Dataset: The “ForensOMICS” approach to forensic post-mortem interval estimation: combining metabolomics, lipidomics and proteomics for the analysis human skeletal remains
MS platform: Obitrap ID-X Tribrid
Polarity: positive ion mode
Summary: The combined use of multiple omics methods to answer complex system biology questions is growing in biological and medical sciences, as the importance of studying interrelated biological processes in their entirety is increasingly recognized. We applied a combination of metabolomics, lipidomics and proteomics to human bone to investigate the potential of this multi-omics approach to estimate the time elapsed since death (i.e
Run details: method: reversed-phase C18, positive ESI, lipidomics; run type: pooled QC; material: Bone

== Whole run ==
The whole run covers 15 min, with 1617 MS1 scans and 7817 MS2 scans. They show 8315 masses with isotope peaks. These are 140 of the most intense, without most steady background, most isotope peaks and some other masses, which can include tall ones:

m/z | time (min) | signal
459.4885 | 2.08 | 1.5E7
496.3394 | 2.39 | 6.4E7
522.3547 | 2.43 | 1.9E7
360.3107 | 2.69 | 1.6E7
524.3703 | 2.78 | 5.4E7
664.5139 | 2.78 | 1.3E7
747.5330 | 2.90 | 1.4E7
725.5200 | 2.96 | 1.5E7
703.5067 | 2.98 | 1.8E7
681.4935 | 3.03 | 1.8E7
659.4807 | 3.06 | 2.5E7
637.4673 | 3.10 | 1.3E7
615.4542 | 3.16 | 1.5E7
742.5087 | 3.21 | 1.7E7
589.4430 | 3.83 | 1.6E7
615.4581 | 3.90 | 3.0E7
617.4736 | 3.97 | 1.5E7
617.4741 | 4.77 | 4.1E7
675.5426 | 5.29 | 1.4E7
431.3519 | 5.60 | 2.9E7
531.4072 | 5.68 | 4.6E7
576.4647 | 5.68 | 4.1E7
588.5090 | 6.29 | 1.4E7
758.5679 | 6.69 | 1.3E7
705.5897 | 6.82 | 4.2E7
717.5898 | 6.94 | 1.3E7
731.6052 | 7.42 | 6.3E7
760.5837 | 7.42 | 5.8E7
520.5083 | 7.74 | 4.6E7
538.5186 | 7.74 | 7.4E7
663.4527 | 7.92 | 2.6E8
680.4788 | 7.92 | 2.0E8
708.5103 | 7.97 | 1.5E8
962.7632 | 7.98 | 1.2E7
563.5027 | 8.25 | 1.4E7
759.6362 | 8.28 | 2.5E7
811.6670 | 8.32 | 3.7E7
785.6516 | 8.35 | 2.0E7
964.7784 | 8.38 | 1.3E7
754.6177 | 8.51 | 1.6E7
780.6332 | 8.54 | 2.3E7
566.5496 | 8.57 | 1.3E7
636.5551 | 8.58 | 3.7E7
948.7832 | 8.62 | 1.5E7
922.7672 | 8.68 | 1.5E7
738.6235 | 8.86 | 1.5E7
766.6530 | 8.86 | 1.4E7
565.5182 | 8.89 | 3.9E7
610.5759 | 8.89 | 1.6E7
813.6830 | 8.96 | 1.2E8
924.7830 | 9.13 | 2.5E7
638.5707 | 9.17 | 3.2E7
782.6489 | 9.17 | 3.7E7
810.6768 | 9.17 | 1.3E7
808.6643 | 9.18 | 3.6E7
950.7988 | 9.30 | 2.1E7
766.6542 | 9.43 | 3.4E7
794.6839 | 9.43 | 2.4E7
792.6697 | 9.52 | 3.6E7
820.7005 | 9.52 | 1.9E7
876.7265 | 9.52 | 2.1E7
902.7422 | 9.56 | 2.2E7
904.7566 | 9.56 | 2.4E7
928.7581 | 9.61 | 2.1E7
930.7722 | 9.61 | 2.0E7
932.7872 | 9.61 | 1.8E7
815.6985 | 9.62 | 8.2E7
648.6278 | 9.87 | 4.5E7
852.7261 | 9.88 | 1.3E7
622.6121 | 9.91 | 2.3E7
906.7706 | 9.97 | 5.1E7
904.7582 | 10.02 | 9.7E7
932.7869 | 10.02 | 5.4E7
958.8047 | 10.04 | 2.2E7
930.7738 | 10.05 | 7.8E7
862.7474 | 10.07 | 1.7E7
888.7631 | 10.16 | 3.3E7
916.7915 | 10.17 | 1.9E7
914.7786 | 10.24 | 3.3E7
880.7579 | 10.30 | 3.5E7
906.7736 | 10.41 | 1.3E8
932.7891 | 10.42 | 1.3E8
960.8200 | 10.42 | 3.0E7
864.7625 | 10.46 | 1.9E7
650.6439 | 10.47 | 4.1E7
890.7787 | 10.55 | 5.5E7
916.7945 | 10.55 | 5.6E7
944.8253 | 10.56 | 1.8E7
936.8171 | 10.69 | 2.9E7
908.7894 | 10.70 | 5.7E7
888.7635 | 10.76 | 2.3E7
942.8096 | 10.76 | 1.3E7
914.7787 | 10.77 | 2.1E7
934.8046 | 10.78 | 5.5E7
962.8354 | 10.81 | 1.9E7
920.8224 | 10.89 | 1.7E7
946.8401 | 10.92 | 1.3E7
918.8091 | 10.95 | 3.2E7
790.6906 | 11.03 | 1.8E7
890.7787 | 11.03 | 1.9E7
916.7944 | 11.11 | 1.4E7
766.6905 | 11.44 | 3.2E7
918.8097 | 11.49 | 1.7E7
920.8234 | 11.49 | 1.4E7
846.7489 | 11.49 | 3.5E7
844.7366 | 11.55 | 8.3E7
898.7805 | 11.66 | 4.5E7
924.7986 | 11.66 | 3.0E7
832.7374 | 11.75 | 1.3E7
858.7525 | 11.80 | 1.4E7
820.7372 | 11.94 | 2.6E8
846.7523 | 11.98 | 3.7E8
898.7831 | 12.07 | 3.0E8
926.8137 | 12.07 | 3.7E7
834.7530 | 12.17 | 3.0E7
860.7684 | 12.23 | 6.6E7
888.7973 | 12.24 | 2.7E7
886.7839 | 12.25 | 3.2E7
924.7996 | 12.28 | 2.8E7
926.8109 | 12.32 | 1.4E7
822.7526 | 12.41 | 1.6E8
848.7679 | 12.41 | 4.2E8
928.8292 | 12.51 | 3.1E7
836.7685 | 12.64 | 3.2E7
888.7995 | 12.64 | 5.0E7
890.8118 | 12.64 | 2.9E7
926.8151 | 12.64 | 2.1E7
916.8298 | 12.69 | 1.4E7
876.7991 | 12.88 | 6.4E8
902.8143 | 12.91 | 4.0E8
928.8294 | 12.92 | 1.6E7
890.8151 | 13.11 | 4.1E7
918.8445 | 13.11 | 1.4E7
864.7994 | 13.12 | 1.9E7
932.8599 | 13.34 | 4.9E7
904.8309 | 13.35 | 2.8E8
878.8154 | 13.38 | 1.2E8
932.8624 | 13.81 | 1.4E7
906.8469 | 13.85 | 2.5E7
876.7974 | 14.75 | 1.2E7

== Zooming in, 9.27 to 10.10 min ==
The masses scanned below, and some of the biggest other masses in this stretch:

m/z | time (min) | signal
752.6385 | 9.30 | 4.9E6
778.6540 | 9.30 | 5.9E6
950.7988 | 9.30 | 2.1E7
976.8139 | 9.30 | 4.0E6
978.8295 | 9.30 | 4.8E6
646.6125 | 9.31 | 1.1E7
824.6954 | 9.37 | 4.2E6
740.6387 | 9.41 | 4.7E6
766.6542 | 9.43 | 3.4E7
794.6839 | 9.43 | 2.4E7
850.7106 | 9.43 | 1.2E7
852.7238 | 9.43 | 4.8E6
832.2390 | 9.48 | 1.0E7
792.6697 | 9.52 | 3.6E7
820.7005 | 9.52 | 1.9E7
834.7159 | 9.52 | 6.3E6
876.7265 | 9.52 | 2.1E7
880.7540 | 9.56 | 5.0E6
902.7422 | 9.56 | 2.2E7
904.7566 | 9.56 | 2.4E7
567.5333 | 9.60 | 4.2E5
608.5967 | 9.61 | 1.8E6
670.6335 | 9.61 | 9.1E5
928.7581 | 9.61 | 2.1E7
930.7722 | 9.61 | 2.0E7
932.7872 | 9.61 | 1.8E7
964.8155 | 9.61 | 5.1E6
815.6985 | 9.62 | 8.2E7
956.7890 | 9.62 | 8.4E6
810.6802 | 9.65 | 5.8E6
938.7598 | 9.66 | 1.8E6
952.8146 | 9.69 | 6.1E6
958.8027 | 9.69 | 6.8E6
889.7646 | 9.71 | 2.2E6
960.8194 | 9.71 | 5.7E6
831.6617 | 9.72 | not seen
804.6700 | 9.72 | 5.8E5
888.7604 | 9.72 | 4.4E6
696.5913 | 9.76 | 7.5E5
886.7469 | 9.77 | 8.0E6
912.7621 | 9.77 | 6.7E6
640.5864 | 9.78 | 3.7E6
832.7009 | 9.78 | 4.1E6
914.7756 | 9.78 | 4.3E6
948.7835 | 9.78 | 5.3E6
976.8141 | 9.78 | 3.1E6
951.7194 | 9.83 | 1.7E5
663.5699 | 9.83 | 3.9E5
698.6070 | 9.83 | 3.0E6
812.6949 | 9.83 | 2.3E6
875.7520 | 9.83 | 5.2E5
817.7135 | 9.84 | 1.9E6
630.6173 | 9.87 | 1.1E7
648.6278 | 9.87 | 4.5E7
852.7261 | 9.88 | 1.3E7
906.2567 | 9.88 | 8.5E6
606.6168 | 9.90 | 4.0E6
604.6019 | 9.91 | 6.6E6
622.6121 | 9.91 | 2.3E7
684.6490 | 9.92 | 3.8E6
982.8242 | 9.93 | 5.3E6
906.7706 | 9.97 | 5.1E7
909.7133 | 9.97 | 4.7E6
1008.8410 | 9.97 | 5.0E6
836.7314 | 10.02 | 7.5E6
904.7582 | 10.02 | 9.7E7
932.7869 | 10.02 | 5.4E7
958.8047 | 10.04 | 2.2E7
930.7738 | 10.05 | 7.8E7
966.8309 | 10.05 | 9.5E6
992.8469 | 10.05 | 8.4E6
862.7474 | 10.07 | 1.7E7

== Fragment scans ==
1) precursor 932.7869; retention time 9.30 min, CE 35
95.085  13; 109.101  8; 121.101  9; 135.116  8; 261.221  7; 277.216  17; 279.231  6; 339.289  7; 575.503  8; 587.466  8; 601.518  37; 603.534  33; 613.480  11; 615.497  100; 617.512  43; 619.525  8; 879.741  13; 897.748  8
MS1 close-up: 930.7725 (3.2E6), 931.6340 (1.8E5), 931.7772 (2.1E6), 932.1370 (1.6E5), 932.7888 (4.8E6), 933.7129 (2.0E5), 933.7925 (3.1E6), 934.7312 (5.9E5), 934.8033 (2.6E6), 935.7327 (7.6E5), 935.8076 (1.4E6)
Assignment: Best ion formula, uncertain: C57H106NO8+.

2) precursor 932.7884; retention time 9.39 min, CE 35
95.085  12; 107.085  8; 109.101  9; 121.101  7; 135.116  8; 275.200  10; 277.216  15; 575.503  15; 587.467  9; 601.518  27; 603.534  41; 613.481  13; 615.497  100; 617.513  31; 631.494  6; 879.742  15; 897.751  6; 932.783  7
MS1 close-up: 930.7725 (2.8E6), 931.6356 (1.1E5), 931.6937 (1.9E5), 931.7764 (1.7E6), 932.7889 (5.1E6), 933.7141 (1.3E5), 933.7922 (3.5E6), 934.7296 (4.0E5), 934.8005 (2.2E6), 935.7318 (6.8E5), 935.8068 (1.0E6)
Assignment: Best ion formula, uncertain: C57H106NO8+.

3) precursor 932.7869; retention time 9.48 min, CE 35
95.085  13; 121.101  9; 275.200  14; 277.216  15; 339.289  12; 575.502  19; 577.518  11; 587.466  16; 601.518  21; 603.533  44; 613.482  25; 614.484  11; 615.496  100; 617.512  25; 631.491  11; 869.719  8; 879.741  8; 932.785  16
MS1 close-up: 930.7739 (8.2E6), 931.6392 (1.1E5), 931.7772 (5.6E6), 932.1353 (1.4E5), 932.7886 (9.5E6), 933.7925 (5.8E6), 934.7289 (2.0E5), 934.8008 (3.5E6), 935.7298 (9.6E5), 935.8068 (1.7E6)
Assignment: Best ion formula, uncertain: C57H106NO8+.

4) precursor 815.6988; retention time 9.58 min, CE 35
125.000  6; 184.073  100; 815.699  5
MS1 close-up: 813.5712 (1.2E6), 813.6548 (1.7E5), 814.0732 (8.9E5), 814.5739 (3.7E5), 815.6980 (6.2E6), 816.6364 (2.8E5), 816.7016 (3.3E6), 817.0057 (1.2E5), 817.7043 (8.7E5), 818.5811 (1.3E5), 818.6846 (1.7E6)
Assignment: Ion C47H96N2O6P+, likely [M+H]+ of C47H95N2O6P; structure open. Confidence 0.91. Likely class: Sphingolipids.

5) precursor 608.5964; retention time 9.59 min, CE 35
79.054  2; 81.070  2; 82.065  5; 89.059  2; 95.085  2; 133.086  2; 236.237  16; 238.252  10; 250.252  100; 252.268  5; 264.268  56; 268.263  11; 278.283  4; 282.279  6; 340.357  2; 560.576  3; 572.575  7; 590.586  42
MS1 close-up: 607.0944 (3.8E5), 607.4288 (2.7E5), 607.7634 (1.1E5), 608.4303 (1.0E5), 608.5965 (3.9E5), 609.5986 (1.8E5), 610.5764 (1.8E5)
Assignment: Cer 39:1;O2, C39H77NO3, [M+H]+; ceramide by its class-specific fragments.

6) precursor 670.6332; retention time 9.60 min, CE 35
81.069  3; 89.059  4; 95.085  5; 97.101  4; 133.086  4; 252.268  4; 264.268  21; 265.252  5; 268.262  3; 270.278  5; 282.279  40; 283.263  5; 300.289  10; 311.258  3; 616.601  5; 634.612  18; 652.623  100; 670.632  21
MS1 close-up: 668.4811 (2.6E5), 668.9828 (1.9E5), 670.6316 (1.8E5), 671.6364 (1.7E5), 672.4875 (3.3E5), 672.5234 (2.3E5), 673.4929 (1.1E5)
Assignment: Ion C41H84NO5+, likely [M+H]+ of C41H83NO5; structure open. Confidence 0.96.

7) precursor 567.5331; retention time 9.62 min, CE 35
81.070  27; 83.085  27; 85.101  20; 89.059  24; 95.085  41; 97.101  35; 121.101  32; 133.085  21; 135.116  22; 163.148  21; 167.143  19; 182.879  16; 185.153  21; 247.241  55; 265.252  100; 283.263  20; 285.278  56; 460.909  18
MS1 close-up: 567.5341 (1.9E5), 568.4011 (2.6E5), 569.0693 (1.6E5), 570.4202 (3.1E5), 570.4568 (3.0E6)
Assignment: Ion formula C36H71O4+; adduct and structure open. Confidence 1.00. Likely class: Fatty Acyls.

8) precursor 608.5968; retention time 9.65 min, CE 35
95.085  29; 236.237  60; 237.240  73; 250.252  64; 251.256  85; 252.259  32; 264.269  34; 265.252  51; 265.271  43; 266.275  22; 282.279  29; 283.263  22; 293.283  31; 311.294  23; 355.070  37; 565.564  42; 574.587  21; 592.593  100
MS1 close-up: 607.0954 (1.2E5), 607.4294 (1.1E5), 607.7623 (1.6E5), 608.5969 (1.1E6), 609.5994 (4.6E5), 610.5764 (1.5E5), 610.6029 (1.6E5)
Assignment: ceramide; Cer 39:1;O2; C39H77NO3; [M+H]+.

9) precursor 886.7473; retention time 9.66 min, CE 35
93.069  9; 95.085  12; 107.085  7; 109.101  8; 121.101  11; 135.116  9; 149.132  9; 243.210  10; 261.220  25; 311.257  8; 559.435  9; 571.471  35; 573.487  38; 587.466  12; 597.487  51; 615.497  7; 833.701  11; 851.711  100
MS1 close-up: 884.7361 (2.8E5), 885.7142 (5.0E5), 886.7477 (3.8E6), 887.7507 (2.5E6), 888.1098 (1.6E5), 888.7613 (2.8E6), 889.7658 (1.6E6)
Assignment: Ion C55H100NO7+, likely [M+NH4]+ of C55H96O7; structure open. Confidence 0.95.

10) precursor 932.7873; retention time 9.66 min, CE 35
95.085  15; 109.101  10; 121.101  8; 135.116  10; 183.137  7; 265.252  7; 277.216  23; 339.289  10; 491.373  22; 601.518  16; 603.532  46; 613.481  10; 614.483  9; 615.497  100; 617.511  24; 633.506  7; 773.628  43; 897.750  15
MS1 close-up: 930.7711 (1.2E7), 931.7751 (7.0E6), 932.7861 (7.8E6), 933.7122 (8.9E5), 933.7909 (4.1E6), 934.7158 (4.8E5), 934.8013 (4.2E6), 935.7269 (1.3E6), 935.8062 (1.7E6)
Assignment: Best ion formula, uncertain: C57H106NO8+.

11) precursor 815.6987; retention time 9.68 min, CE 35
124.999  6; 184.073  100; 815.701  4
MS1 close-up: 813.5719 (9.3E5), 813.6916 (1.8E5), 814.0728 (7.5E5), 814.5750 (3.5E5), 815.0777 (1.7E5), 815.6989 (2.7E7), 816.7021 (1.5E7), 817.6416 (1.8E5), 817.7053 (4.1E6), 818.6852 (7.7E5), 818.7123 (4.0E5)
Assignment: Ion C47H96N2O6P+, likely [M+H]+ of C47H95N2O6P; structure open. Confidence 0.91. Likely class: Sphingolipids.

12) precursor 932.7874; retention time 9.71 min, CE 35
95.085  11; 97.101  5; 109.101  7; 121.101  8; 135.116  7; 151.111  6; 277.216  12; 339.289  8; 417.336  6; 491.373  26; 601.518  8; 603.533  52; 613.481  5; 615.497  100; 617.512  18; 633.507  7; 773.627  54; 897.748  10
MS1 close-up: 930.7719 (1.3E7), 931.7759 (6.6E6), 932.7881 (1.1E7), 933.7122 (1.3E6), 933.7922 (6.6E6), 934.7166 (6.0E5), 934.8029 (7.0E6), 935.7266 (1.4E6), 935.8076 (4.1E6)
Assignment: Best ion formula, uncertain: C57H106NO8+.

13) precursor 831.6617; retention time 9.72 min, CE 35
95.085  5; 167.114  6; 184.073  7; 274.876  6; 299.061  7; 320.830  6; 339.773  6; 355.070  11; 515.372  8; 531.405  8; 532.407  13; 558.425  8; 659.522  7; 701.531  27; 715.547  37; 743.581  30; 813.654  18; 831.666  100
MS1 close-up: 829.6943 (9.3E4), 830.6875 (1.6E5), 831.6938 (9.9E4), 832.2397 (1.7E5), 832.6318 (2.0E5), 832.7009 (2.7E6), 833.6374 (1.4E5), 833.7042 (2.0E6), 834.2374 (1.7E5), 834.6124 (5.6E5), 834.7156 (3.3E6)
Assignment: Best ion formula, uncertain: C46H91N2O10+. This scan alone may not settle the call. Confidence 0.70.

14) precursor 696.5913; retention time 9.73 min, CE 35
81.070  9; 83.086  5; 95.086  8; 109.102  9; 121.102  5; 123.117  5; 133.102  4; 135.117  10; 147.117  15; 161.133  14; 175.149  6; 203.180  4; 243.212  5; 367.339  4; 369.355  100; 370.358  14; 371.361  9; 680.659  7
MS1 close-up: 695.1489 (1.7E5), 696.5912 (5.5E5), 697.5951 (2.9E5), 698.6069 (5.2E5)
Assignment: Best ion formula, uncertain: C45H78NO4+. This scan alone may not settle the call.

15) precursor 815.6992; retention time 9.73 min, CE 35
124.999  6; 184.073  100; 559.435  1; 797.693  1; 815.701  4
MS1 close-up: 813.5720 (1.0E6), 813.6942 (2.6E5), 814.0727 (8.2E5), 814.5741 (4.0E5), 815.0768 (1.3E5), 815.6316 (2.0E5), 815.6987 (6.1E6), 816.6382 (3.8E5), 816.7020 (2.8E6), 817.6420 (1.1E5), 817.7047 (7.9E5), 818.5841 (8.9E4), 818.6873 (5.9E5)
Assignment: Ion C47H96N2O6P+, likely [M+H]+ of C47H95N2O6P; structure open. Confidence 0.96. Likely class: Sphingolipids.

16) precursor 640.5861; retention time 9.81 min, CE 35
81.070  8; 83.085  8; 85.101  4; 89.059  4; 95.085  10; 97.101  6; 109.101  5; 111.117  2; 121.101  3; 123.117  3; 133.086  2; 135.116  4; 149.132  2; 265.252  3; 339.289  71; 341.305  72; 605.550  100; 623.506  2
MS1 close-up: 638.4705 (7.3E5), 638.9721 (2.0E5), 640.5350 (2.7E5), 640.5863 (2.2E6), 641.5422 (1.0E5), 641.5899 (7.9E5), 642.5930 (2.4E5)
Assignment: Lipid: DG 18:0_18:1 (C39H74O5, [M+NH4]+).

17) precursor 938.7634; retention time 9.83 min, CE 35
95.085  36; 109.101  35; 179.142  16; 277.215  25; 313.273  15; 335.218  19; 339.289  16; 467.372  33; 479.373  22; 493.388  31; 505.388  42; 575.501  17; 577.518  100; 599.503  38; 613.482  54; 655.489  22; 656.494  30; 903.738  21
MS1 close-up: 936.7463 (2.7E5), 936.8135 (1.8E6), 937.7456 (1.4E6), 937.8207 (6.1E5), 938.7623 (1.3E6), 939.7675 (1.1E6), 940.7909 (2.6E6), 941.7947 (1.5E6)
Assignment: Low-mass fragments fit 109.101 C8H13+, 95.085 C7H11+.

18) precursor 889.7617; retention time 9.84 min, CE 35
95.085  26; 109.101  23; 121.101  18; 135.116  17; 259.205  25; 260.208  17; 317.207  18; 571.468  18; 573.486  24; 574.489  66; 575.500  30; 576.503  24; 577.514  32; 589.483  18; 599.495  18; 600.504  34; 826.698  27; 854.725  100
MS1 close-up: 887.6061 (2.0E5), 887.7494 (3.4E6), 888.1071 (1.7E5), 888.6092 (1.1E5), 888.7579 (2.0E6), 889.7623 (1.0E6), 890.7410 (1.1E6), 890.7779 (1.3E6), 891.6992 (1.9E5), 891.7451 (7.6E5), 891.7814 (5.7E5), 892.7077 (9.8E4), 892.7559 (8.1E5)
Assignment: Best ion formula, uncertain: C54H101N2O7+. Another ion of the same compound would help confirm this. Confidence 0.73.

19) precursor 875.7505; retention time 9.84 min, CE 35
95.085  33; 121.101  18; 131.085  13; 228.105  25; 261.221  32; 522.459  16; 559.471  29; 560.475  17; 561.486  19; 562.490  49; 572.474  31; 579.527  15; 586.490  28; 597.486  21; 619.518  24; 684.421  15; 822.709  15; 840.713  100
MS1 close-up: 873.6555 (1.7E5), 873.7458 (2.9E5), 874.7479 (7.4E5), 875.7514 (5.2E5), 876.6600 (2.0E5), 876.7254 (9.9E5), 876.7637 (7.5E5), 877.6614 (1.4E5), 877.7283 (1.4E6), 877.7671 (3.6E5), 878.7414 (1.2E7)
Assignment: Neutral losses: H2O + NH3 to 840.713. Low-mass fragments fit 131.085 C10H11+, 121.101 C9H13+, 95.085 C7H11+.

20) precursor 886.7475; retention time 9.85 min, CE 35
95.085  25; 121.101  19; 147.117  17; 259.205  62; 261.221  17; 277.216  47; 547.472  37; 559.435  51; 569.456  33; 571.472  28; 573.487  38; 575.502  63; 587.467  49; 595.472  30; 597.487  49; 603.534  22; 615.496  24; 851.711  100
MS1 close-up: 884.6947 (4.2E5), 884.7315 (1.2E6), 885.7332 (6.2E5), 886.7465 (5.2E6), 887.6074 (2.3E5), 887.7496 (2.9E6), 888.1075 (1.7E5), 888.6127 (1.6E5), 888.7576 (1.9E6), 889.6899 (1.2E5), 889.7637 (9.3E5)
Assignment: Best ion formula, uncertain: C55H100NO7+.

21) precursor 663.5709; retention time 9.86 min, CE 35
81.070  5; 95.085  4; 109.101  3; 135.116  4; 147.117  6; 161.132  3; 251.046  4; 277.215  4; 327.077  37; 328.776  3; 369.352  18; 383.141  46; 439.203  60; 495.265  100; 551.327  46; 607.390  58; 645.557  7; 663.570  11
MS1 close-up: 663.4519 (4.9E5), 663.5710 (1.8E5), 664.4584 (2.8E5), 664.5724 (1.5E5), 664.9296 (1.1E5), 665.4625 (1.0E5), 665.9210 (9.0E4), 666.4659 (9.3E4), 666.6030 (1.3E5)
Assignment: Ion formula C45H75O3+; adduct and structure open. This scan alone may not settle the call. Much of the strong signal is not assigned to this ion. The spectrum may be mixed.

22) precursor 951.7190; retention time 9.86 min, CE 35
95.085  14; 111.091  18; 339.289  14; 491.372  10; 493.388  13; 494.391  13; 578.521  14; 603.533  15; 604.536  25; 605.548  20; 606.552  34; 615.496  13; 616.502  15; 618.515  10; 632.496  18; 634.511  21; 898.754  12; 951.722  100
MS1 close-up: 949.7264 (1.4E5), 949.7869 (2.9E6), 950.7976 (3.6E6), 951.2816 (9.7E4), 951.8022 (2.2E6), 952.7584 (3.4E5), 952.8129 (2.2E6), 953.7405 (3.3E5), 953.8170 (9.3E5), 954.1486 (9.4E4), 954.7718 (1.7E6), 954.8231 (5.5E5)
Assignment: Low-mass fragments fit 111.091 C6H11N2+, 95.085 C7H11+.

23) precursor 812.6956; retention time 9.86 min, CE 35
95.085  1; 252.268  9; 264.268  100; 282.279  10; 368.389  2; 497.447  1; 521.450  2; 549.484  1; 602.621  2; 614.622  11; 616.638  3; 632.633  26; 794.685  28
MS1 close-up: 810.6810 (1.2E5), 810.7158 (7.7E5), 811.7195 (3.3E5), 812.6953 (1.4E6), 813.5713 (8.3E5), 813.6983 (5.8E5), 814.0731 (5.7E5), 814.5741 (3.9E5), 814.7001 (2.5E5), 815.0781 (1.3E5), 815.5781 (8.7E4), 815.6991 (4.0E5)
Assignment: Fragments are those of a hexosylceramide. Mass fits HexCer 18:1;O2/24:0, C48H93NO8, as [M+H]+.

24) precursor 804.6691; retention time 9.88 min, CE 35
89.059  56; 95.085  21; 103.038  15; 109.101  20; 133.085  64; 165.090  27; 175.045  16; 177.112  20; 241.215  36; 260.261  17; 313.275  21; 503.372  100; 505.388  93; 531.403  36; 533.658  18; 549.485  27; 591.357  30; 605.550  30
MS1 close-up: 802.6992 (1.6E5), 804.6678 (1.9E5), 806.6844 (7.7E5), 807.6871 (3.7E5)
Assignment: Best ion formula, uncertain: C49H90NO7+. This scan alone may not settle the call. Confidence 0.78.

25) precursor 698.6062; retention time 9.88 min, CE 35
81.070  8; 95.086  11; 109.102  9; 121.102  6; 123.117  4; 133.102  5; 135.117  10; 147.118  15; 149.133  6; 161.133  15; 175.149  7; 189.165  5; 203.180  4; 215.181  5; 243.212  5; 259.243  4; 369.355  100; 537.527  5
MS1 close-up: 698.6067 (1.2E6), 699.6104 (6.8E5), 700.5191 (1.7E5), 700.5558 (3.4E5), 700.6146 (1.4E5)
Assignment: Best ion formula, uncertain: C43H81NNaO4+. Another ion of the same compound would help confirm this.

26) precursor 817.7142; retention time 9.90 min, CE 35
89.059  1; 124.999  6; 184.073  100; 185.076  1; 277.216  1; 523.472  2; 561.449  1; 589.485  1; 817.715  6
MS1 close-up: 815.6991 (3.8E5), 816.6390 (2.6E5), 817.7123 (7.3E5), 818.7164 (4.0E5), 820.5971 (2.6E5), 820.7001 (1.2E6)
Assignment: [M+H]+ of SM 42:0;O2, C47H97N2O6P (rule-based lipid annotation).

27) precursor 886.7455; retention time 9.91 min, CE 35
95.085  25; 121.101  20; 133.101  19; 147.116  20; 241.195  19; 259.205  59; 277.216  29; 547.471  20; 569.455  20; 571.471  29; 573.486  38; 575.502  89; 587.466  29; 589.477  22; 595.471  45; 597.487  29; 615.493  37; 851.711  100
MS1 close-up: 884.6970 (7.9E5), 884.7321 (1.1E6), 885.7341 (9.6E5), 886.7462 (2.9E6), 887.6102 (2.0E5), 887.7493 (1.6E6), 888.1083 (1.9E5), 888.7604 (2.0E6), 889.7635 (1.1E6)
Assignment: Best ion formula, uncertain: C55H100NO7+.

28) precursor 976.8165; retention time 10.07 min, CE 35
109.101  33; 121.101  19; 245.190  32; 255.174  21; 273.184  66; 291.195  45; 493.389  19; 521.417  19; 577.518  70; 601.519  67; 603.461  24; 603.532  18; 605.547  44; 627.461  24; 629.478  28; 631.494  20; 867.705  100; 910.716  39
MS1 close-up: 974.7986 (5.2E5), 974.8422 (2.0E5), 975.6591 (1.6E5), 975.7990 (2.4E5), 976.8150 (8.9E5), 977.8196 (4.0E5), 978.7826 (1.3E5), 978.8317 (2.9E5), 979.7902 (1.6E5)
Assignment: Low-mass fragments fit 121.101 C9H13+, 109.101 C8H13+.

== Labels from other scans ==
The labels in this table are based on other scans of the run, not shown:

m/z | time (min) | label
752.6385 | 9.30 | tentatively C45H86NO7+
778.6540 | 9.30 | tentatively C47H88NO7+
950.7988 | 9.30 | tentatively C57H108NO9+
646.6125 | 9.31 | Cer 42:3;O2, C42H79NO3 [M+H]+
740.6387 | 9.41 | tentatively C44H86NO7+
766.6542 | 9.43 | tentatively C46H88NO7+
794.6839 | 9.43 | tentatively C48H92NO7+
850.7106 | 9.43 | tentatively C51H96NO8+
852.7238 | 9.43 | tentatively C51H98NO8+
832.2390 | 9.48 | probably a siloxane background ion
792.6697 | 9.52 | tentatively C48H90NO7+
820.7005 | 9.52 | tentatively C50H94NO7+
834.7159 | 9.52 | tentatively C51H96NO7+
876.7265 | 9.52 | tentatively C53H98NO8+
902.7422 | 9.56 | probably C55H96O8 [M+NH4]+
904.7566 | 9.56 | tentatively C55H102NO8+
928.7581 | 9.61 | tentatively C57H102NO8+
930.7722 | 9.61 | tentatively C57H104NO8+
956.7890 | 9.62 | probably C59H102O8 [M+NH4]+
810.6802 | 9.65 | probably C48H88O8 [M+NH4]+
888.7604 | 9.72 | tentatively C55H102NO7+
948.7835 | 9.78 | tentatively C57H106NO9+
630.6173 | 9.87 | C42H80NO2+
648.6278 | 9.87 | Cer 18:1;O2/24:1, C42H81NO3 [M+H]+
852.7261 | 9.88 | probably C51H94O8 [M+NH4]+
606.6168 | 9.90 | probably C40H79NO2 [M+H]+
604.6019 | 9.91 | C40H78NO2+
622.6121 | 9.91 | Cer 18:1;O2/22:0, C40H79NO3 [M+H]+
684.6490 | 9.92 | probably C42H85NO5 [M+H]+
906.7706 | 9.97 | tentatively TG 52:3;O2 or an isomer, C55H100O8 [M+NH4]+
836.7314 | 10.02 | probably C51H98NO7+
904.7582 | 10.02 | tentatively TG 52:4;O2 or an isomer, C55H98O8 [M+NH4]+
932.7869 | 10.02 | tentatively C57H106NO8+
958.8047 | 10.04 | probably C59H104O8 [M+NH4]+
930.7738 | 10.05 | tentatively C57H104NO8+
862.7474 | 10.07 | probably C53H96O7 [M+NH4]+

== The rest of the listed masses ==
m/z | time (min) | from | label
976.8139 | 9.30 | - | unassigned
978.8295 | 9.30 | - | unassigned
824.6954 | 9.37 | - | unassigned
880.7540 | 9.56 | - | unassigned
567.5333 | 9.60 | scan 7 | C36H71O4+
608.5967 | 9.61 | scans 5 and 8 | Cer 39:1;O2, C39H77NO3 [M+H]+
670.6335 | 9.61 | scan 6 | probably C41H83NO5 [M+H]+
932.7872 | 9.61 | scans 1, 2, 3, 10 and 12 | tentatively C57H106NO8+
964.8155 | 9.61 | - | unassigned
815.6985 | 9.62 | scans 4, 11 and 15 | probably C47H95N2O6P [M+H]+
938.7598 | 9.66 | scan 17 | unassigned
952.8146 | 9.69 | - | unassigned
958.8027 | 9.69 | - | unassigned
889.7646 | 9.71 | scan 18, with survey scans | probably an isotope peak of 888.7604, and not the ion that its scan alone suggests
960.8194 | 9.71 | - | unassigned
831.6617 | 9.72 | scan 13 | tentatively C46H91N2O10+ (not in the survey scan, so doubtful)
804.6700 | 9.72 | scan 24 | tentatively C49H90NO7+
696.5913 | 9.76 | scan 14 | tentatively C45H78NO4+
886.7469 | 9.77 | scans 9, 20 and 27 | probably C55H96O7 [M+NH4]+
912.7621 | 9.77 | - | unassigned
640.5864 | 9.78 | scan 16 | DG 18:0_18:1, C39H74O5 [M+NH4]+
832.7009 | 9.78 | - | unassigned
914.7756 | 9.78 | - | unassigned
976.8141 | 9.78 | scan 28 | unassigned
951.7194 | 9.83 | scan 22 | unassigned
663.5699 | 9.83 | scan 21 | probably C45H75O3+ (the spectrum may be mixed)
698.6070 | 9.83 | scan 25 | tentatively C43H81NNaO4+
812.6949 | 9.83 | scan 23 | HexCer 18:1;O2/24:0, C48H93NO8 [M+H]+
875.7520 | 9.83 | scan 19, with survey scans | probably an isotope peak of 874.7490
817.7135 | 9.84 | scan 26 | SM 42:0;O2, C47H97N2O6P [M+H]+
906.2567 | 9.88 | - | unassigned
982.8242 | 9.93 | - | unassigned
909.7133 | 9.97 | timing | probably [M+Na]+ of the molecule that gives 904.7582 (tentatively TG 52:4;O2 or an isomer)
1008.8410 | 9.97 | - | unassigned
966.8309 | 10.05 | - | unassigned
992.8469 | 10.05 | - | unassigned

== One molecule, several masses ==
- At 10.02 min, 2 masses probably come from one molecule, tentatively TG 52:4;O2 or an isomer (C55H98O8): 904.7582 [M+NH4]+ and 909.7133 [M+Na]+.